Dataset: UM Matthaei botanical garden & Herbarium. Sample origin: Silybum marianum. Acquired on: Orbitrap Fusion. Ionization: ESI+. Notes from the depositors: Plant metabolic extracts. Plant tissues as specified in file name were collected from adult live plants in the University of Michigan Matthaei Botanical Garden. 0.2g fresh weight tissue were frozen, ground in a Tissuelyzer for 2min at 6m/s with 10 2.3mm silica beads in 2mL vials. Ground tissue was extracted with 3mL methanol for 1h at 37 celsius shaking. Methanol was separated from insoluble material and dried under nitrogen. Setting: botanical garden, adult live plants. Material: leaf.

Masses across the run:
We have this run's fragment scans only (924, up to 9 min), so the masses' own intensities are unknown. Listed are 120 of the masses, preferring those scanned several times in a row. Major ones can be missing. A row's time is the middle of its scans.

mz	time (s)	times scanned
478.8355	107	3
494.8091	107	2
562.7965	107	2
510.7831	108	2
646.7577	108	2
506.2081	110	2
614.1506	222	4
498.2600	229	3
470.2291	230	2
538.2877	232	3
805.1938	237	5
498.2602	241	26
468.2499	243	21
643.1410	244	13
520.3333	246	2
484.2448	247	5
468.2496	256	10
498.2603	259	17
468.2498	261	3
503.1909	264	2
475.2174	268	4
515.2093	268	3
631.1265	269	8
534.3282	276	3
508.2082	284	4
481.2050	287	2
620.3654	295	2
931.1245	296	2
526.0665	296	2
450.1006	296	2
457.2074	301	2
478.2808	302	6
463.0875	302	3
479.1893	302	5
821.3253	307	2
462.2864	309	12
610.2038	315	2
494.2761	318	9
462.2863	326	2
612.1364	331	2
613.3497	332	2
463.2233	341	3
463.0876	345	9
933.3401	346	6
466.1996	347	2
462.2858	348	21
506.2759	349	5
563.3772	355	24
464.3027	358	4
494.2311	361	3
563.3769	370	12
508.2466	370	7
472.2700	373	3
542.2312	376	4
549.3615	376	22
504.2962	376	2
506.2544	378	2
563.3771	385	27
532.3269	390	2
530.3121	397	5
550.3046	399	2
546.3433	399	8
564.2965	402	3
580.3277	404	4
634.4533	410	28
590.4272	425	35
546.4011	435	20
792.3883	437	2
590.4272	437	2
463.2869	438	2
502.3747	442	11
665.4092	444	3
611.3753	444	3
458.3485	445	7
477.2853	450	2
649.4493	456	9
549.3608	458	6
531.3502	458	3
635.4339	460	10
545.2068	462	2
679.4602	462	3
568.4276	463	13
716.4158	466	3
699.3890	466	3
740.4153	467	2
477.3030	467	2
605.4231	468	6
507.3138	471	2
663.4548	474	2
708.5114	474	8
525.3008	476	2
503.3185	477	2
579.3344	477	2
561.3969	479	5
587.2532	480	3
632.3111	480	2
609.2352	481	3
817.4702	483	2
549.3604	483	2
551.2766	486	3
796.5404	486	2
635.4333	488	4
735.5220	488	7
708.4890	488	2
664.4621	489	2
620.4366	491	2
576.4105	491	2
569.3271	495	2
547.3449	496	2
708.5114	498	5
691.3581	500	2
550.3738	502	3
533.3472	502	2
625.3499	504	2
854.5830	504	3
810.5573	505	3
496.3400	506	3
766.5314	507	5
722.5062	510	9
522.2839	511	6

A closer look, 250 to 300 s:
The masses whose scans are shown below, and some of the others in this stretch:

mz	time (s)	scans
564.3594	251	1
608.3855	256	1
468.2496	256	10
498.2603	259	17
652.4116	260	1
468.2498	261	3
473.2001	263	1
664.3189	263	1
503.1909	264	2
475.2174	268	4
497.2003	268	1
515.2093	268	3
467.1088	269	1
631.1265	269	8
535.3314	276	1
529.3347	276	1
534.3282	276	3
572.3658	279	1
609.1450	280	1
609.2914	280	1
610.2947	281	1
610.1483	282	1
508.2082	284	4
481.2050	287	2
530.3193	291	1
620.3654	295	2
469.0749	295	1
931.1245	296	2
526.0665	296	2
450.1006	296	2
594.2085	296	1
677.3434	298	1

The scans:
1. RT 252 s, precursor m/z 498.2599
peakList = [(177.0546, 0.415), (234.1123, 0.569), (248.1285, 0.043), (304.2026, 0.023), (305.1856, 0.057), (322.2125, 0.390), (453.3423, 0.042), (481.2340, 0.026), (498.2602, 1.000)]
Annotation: Tentative: Di-feruloyl-spermidine (C27H35N3O6, [M+H]+), COc1cc(C=CC(=O)NCCCCNCCCNC(=O)C=Cc2ccc(O)c(OC)c2)ccc1O, or a close isomer. Compound class: Benzenoids > Phenols.
Annotated peaks:
  498.2602 = C27H36N3O6+ (precursor)
  322.2125 = C17H28N3O3+ loss of C10H8O3
  305.1856 = C17H25N2O3+ loss of C10H11NO3
  234.1123 = C13H16NO3+
  177.0546 = C10H9O3+

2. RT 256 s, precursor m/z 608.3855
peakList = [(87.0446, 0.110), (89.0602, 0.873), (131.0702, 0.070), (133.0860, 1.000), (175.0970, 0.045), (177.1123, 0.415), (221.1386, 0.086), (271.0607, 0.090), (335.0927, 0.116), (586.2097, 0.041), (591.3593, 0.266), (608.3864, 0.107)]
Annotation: Formula C26H54O14, ion [M+NH4]+. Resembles HO-PEG13-OH (OCCOCCOCCOCCOCCOCCOCCOCCOCCOCCOCCOCCOCCO) but not peak for peak; possibly an isomer.
Annotated peaks:
  608.3864 = C26H58NO14+ (precursor)
  221.1386 = C10H21O5+
  177.1123 = C8H17O4+
  133.0860 = C6H13O3+
  89.0602 = C4H9O2+
  87.0446 = C4H7O2+

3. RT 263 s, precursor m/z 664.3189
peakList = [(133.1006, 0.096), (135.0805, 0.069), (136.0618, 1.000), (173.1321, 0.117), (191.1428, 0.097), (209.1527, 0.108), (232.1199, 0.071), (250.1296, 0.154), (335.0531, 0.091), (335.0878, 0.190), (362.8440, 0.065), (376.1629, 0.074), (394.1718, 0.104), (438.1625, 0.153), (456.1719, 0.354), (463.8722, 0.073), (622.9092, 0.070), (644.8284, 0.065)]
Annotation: Low-mass fragments fit 173.1321 C13H17+, 133.1006 C10H13+.

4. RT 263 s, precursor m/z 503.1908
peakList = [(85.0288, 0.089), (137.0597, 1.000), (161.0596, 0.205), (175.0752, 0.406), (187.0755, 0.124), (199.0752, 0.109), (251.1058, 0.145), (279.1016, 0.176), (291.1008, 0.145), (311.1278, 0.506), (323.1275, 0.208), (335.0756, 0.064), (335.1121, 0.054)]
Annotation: The ion is C26H31O10+.
Annotated peaks:
  335.1121 = C17H19O7+ loss of C9H12O3
  335.0756 = C16H15O8+ loss of C10H16O2
  323.1275 = C20H19O4+ loss of C6H12O6
  311.1278 = C19H19O4+ loss of C7H12O6
  291.1008 = C19H15O3+
  279.1016 = C18H15O3+
  251.1058 = C17H15O2+
  199.0752 = C13H11O2+
  187.0755 = C12H11O2+
  175.0752 = C11H11O2+
  161.0596 = C10H9O2+
  137.0597 = C8H9O2+
  85.0288 = C4H5O2+

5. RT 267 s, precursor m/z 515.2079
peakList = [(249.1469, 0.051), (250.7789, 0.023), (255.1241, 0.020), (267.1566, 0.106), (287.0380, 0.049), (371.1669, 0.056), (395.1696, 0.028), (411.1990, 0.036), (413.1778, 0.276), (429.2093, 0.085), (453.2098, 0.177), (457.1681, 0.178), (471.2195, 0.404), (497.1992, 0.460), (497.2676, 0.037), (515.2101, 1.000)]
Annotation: Ion C22H36NaO12+, likely [M+Na]+ of C22H36O12; structure open.
Annotated peaks:
  515.2101 = C22H36NaO12+ (precursor)
  497.1992 = C22H34NaO11+ loss of H2O
  471.2195 = C21H36NaO10+ loss of CO2
  457.1681 = C19H30NaO11+ loss of C3H6O
  453.2098 = C21H34NaO9+ loss of CH2O3
  429.2093 = C19H34NaO9+ loss of C3H2O3
  413.1778 = C18H30NaO9+ loss of C4H6O3
  411.1990 = C19H32NaO8+ loss of C3H4O4
  371.1669 = C16H28NaO8+ loss of C6H8O4
  287.0380 = C9H12NaO9+
  267.1566 = C13H24NaO4+
  255.1241 = C13H19O5+
  249.1469 = C13H22NaO3+

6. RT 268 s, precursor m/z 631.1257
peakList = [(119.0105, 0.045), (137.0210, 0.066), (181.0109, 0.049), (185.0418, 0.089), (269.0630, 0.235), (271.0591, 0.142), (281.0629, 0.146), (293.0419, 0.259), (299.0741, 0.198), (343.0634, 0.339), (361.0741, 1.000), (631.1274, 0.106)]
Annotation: Ion C27H28NaO16+, likely [M+Na]+ of C27H28O16; structure open.
Annotated peaks:
  631.1274 = C27H28NaO16+ (precursor)
  361.0741 = C12H18NaO11+
  343.0634 = C12H16NaO10+
  299.0741 = C11H16NaO8+
  293.0419 = C15H10NaO5+
  281.0629 = C11H14NaO7+
  269.0630 = C10H14NaO7+
  185.0418 = C6H10NaO5+
  181.0109 = C6H6NaO5+
  137.0210 = C5H6NaO3+
  119.0105 = C5H4NaO2+

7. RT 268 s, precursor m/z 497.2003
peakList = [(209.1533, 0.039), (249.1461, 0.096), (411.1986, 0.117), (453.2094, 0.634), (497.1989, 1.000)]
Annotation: Ion C22H34NaO11+, likely [M+Na]+ of C22H34O11; structure open.
Annotated peaks:
  497.1989 = C22H34NaO11+ (precursor)
  453.2094 = C21H34NaO9+ loss of CO2
  411.1986 = C19H32NaO8+ loss of C3H2O3
  249.1461 = C13H22NaO3+
  209.1533 = C13H21O2+

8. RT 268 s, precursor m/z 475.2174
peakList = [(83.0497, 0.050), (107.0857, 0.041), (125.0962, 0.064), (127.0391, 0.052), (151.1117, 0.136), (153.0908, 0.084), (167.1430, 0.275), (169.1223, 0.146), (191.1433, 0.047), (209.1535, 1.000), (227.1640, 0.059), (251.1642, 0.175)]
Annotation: Appears at about the same time as scan 7, and the two masses fit one molecule, C22H34O11, as [M+Na]+ there and [M+H]+ here. The ion is then C22H35O11+.
Annotated peaks:
  251.1642 = C15H23O3+
  227.1640 = C13H23O3+
  209.1535 = C13H21O2+
  191.1433 = C13H19O+
  169.1223 = C10H17O2+
  167.1430 = C11H19O+
  153.0908 = C9H13O2+
  151.1117 = C10H15O+
  127.0391 = C6H7O3+
  125.0962 = C8H13O+
  107.0857 = C8H11+
  83.0497 = C5H7O+

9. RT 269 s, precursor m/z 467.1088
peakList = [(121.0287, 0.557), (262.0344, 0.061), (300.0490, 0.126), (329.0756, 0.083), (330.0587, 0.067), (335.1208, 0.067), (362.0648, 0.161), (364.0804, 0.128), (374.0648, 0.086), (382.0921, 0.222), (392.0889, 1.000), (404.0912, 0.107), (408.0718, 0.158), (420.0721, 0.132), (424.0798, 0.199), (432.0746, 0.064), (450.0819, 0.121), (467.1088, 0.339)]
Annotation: Losses from the precursor: NH3 to 450.0819. Formula candidates: C24H23N2O4S2+ 0.27.

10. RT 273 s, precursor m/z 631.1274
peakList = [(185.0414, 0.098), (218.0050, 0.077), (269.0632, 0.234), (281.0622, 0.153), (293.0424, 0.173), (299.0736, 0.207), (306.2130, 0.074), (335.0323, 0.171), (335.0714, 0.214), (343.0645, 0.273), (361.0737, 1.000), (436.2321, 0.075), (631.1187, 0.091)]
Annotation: Ion C27H28NaO16+, likely [M+Na]+ of C27H28O16; structure open.
Annotated peaks:
  361.0737 = C12H18NaO11+
  343.0645 = C12H16NaO10+
  299.0736 = C11H16NaO8+
  293.0424 = C15H10NaO5+
  281.0622 = C11H14NaO7+
  269.0632 = C10H14NaO7+
  185.0414 = C6H10NaO5+

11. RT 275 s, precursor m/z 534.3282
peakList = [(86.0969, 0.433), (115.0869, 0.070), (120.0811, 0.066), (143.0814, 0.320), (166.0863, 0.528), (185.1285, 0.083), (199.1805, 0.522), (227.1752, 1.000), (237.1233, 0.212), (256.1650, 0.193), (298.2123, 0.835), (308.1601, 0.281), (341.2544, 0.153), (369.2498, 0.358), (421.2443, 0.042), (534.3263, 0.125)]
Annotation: Ion C27H44N5O6+, likely [M+H]+ of C27H43N5O6; structure open. Class: Polypeptides.
Annotated peaks:
  534.3263 = C27H44N5O6+ (precursor)
  421.2443 = C21H33N4O5+ loss of C6H11NO
  369.2498 = C18H33N4O4+ loss of C9H11NO2
  341.2544 = C17H33N4O3+ loss of C10H11NO3
  308.1601 = C15H22N3O4+
  298.2123 = C15H28N3O3+
  256.1650 = C12H22N3O3+
  237.1233 = C12H17N2O3+
  227.1752 = C12H23N2O2+
  199.1805 = C11H23N2O+
  185.1285 = C9H17N2O2+
  166.0863 = C9H12NO2+
  143.0814 = C6H11N2O2+
  120.0811 = C8H10N+
  115.0869 = C5H11N2O+
  86.0969 = C5H12N+
Structure candidates for C27H43N5O6 [M+H]+, most likely first:
  CC(C)CC(N)C(=O)NC(CC(C)C)C(=O)NC(C)C(=O)NC(C)C(=O)NC(Cc1ccccc1)C(=O)O (in silico), p=8%
  CCC(C)C(N)C(=O)NC(CC(C)C)C(=O)NC(C)C(=O)NC(C)C(=O)NC(Cc1ccccc1)C(=O)O (in silico), p=3%
  other, p=89%

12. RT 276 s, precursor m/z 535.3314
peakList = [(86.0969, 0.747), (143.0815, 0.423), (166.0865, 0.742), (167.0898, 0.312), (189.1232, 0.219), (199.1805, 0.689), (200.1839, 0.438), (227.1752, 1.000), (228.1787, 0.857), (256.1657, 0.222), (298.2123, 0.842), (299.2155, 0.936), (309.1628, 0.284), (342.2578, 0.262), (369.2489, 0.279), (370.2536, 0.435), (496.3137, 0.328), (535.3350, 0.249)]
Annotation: Ion C27H44N5O6+, likely [M+H]+ of C27H43N5O6; structure open. Class: Polypeptides. The selected precursor is its M+1 isotope peak.

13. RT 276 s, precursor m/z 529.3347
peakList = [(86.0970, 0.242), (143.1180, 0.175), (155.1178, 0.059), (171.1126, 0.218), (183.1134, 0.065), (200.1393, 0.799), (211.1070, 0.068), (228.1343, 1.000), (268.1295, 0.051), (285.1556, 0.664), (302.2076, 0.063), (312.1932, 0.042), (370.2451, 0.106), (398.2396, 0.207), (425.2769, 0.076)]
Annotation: Tentative composition C24H45N6O7+.
Annotated peaks:
  425.2769 = C21H37N4O5+ loss of C3H8N2O2
  398.2396 = C18H32N5O5+ loss of C6H13NO2
  370.2451 = C17H32N5O4+ loss of C7H13NO3
  302.2076 = C14H28N3O4+
  285.1556 = C12H21N4O4+
  268.1295 = C12H18N3O4+
  228.1343 = C10H18N3O3+
  211.1070 = C10H15N2O3+
  200.1393 = C9H18N3O2+
  183.1134 = C9H15N2O2+
  171.1126 = C8H15N2O2+
  155.1178 = C8H15N2O+
  143.1180 = C7H15N2O+
  86.0970 = C5H12N+
Structure candidates for C24H44N6O7 [M+H]+, most likely first:
  CC(C)CC(NC(=O)C(CC(C)C)NC(=O)CNC(=O)C(CC(C)C)NC(=O)CNC(=O)CN)C(=O)O (in silico), p=9%
  CCC(C)C(N)C(=O)NC(CC(N)=O)C(=O)NC(CC(C)C)C(=O)NC(CC(C)C)C(=O)NCC(=O)O, p=4%
  other, p=87%

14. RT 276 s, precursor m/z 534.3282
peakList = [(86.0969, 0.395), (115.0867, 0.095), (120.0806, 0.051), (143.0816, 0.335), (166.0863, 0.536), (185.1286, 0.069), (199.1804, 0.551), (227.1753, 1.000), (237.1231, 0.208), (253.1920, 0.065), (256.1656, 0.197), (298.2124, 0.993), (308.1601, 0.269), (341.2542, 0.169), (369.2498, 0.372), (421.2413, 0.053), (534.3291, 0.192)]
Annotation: Ion C27H44N5O6+, likely [M+H]+ of C27H43N5O6; structure open. Class: Polypeptides.
Annotated peaks:
  534.3291 = C27H44N5O6+ (precursor)
  369.2498 = C18H33N4O4+ loss of C9H11NO2
  341.2542 = C17H33N4O3+ loss of C10H11NO3
  308.1601 = C15H22N3O4+
  298.2124 = C15H28N3O3+
  256.1656 = C12H22N3O3+
  253.1920 = C14H25N2O2+
  237.1231 = C12H17N2O3+
  227.1753 = C12H23N2O2+
  199.1804 = C11H23N2O+
  185.1286 = C9H17N2O2+
  166.0863 = C9H12NO2+
  143.0816 = C6H11N2O2+
  120.0806 = C8H10N+
  115.0867 = C5H11N2O+
  86.0969 = C5H12N+
Structure candidates for C27H43N5O6 [M+H]+, most likely first:
  CC(C)CC(N)C(=O)NC(CC(C)C)C(=O)NC(C)C(=O)NC(C)C(=O)NC(Cc1ccccc1)C(=O)O (in silico), p=8%
  CCC(C)C(N)C(=O)NC(CC(C)C)C(=O)NC(C)C(=O)NC(C)C(=O)NC(Cc1ccccc1)C(=O)O (in silico), p=3%
  other, p=89%

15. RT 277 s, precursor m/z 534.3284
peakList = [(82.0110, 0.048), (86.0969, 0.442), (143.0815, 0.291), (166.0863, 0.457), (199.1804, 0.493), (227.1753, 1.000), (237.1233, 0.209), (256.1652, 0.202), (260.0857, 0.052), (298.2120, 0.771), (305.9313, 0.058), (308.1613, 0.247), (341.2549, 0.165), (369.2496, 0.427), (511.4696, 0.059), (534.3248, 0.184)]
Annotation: Ion C27H44N5O6+, likely [M+H]+ of C27H43N5O6; structure open. Class: Polypeptides.
Annotated peaks:
  534.3248 = C27H44N5O6+ (precursor)
  369.2496 = C18H33N4O4+ loss of C9H11NO2
  341.2549 = C17H33N4O3+ loss of C10H11NO3
  308.1613 = C15H22N3O4+
  298.2120 = C15H28N3O3+
  256.1652 = C12H22N3O3+
  237.1233 = C12H17N2O3+
  227.1753 = C12H23N2O2+
  199.1804 = C11H23N2O+
  166.0863 = C9H12NO2+
  143.0815 = C6H11N2O2+
  86.0969 = C5H12N+
Structure candidates for C27H43N5O6 [M+H]+, most likely first:
  CC(C)CC(N)C(=O)NC(CC(C)C)C(=O)NC(C)C(=O)NC(C)C(=O)NC(Cc1ccccc1)C(=O)O (in silico), p=8%
  CCC(C)C(N)C(=O)NC(CC(C)C)C(=O)NC(C)C(=O)NC(C)C(=O)NC(Cc1ccccc1)C(=O)O (in silico), p=3%
  other, p=89%

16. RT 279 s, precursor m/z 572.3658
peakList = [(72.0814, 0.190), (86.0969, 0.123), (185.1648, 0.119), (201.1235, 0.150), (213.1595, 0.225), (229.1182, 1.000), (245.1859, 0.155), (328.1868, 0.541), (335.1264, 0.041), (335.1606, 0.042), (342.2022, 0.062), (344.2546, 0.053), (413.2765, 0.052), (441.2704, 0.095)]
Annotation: Ion C27H50N5O8+, likely [M+H]+ of C27H49N5O8; structure open. Class: Carboxylic acids and derivatives.
Annotated peaks:
  441.2704 = C21H37N4O6+ loss of C6H13NO2
  413.2765 = C20H37N4O5+ loss of C7H13NO3
  344.2546 = C17H34N3O4+
  342.2022 = C16H28N3O5+
  328.1868 = C15H26N3O5+
  245.1859 = C12H25N2O3+
  229.1182 = C10H17N2O4+
  213.1595 = C11H21N2O2+
  201.1235 = C9H17N2O3+
  185.1648 = C10H21N2O+
  86.0969 = C5H12N+
  72.0814 = C4H10N+

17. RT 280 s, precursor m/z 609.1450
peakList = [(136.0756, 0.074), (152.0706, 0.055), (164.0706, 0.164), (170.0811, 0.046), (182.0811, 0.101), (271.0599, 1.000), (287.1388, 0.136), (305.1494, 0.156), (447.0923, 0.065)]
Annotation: The ion is C27H29O16+.
Annotated peaks:
  447.0923 = C21H19O11+ loss of C6H10O5
  271.0599 = C15H11O5+
Structure candidates for C27H28O16 [M+H]+, most likely first:
  O=C(O)C1OC(Oc2cc3oc(-c4ccccc4)cc(=O)c3c(O)c2OC2OC(CO)C(O)C(O)C2O)C(O)C(O)C1O, p=13%
  other, p=87%

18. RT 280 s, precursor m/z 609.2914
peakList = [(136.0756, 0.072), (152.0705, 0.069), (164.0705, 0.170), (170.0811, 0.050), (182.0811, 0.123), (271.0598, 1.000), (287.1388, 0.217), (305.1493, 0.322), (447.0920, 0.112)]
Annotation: Ion C31H45O12+, likely [M+H]+ of C31H44O12; structure open. Class: Steroids and steroid derivatives. This scan alone may not settle the call.
Annotated peaks:
  271.0598 = C15H11O5+

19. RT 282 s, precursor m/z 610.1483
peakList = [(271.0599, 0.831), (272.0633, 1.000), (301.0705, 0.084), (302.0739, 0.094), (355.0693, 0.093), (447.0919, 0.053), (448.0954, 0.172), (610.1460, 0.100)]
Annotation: The ion is C27H29O16+. The selected precursor is its M+1 isotope peak.

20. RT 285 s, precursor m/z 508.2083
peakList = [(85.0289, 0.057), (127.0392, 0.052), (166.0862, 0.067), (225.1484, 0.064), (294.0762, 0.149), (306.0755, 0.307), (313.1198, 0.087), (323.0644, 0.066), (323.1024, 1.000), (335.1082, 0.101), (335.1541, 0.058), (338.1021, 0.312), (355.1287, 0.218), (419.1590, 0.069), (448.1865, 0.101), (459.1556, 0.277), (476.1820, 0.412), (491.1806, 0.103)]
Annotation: Ion C27H30N3O7+, likely [M+H]+ of C27H29N3O7; structure open.
Annotated peaks:
  491.1806 = C27H27N2O7+ loss of NH3
  476.1820 = C26H26N3O6+ loss of CH4O
  459.1556 = C26H23N2O6+
  448.1865 = C25H26N3O5+ loss of C2H4O2
  419.1590 = C24H23N2O5+ loss of C3H7NO2
  355.1287 = C19H19N2O5+ loss of C8H11NO2
  338.1021 = C19H16NO5+ loss of C8H14N2O2
  335.1541 = C24H19N2+
  335.1082 = C24H15O2+
  323.1024 = C18H15N2O4+ loss of C9H15NO3
  313.1198 = C17H17N2O4+ loss of C10H13NO3
  306.0755 = C18H12NO4+
  294.0762 = C17H12NO4+
  225.1484 = C13H21O3+
  166.0862 = C9H12NO2+
  127.0392 = C6H7O3+
  85.0289 = C4H5O2+

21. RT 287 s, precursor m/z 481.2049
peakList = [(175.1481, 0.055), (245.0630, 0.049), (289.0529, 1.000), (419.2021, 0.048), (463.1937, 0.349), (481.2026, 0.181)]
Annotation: Ion C22H34NaO10+, likely [M+Na]+ of C22H34O10; structure open.
Annotated peaks:
  481.2026 = C22H34NaO10+ (precursor)
  463.1937 = C22H32NaO9+ loss of H2O
  289.0529 = C9H14NaO9+ loss of C13H20O
  245.0630 = C8H14NaO7+
  175.1481 = C13H19+
Structure candidates for C22H34O10 [M+Na]+, most likely first:
  CC1=CC(O)CC(C)(C)C1C=CC(C)OC1OC(COC(=O)CC(=O)O)C(O)C(O)C1O (in silico), p=10%
  CC1=C(C=CC(C)O)C(C)(C)CC(OC2OC(COC(=O)CC(=O)O)C(O)C(O)C2O)C1 (in silico), p=4%
  other, p=86%

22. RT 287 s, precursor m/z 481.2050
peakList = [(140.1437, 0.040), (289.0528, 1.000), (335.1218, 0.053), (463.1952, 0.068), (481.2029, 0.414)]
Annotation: Ion C22H34NaO10+, likely [M+Na]+ of C22H34O10; structure open.
Annotated peaks:
  481.2029 = C22H34NaO10+ (precursor)
  463.1952 = C22H32NaO9+ loss of H2O
  289.0528 = C9H14NaO9+ loss of C13H20O

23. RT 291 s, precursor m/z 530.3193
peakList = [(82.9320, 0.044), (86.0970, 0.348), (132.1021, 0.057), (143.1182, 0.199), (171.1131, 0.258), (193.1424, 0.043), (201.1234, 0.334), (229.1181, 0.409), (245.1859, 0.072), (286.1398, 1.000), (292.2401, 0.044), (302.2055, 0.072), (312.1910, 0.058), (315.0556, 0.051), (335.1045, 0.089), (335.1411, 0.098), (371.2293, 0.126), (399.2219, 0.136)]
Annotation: Low-mass fragments fit 171.1131 C8H15N2O2+, 143.1182 C7H15N2O+, 132.1021 C6H14NO2+, 86.0970 C5H12N+. Possible markers: 86.0970 (leucine or isoleucine immonium).

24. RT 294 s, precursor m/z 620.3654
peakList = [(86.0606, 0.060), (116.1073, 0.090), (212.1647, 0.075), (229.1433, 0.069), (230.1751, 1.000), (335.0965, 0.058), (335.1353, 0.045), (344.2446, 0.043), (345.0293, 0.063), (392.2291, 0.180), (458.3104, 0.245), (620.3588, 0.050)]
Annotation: Low-mass fragments fit 116.1073 C6H14NO+, 86.0606 C4H8NO+. Formula candidates: C30H54NO12+ 0.19.

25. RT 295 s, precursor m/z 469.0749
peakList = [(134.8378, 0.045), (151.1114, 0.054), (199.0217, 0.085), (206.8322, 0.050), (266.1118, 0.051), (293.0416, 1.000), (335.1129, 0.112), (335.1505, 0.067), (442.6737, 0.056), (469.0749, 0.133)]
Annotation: [M+Na]+ of C21H18O11; a weak lead is baicalin, O=C(O)C1OC(Oc2cc3oc(-c4ccccc4)cc(=O)c3c(O)c2O)C(O)C(O)C1O or something close to it.
Annotated peaks:
  469.0749 = C21H18NaO11+ (precursor)
  293.0416 = C15H10NaO5+ loss of C6H8O6
  199.0217 = C6H8NaO6+
Structure candidates for C21H18O11 [M+Na]+, most likely first:
  baicalin, O=C(O)C1OC(Oc2cc3oc(-c4ccccc4)cc(=O)c3c(O)c2O)C(O)C(O)C1O, p=39%
  O=C(O)C1OC(Oc2ccc(-c3oc4ccccc4c(=O)c3O)cc2O)C(O)C(O)C1O, p=5%
  O=C(O)C1OC(Oc2c(-c3ccc(O)cc3)oc3ccc(O)cc3c2=O)C(O)C(O)C1O, p=5%
  other, p=51%

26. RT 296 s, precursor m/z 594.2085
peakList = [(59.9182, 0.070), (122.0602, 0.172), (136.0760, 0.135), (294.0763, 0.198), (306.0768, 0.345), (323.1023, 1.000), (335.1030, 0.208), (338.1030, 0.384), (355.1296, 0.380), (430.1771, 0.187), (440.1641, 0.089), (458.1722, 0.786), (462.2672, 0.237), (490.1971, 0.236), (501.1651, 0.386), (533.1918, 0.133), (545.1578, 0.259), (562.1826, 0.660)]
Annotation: Losses from the precursor: CH4O to 562.1826. Low-mass fragments fit 136.0760 C8H10NO+, 122.0602 C7H8NO+.

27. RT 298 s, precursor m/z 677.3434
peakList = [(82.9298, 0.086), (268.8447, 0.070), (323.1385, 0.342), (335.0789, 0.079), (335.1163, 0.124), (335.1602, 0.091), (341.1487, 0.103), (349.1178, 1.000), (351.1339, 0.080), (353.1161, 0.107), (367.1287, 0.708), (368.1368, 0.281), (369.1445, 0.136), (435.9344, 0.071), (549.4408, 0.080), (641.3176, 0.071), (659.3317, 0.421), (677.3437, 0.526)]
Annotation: Losses from the precursor: H2O to 659.3317. Formula candidates: C38H49N2O9+ 0.39.

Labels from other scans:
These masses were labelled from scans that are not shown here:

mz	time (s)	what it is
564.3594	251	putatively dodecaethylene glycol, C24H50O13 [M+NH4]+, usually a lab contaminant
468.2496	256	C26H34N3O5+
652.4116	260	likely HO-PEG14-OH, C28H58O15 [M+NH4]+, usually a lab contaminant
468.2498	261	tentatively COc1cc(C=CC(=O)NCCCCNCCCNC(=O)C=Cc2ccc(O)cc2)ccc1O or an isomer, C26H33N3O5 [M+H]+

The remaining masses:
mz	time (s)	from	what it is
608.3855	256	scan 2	tentatively HO-PEG13-OH or an isomer, C26H54O14 [M+NH4]+, usually a lab contaminant
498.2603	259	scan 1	tentatively Di-feruloyl-spermidine or an isomer, C27H35N3O6 [M+H]+
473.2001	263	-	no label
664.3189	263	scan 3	no label
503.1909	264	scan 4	C26H31O10+
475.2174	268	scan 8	C22H35O11+
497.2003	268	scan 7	probably C22H34O11 [M+Na]+
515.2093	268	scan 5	probably C22H36O12 [M+Na]+
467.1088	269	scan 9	no label
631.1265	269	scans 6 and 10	probably C27H28O16 [M+Na]+
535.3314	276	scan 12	perhaps an isotope peak of C27H44N5O6+
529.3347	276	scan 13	tentatively C24H45N6O7+
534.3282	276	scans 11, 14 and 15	probably C27H43N5O6 [M+H]+
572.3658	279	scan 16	probably C27H49N5O8 [M+H]+
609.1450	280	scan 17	C27H29O16+
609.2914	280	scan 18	probably C31H44O12 [M+H]+
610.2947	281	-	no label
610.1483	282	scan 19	perhaps an isotope peak of C27H29O16+
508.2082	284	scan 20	probably C27H29N3O7 [M+H]+
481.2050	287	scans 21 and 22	probably C22H34O10 [M+Na]+
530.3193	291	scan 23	no label
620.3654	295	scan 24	no label
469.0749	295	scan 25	tentatively baicalin or an isomer, C21H18O11 [M+Na]+
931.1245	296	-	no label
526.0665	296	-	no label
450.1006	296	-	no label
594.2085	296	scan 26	no label
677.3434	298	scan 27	no label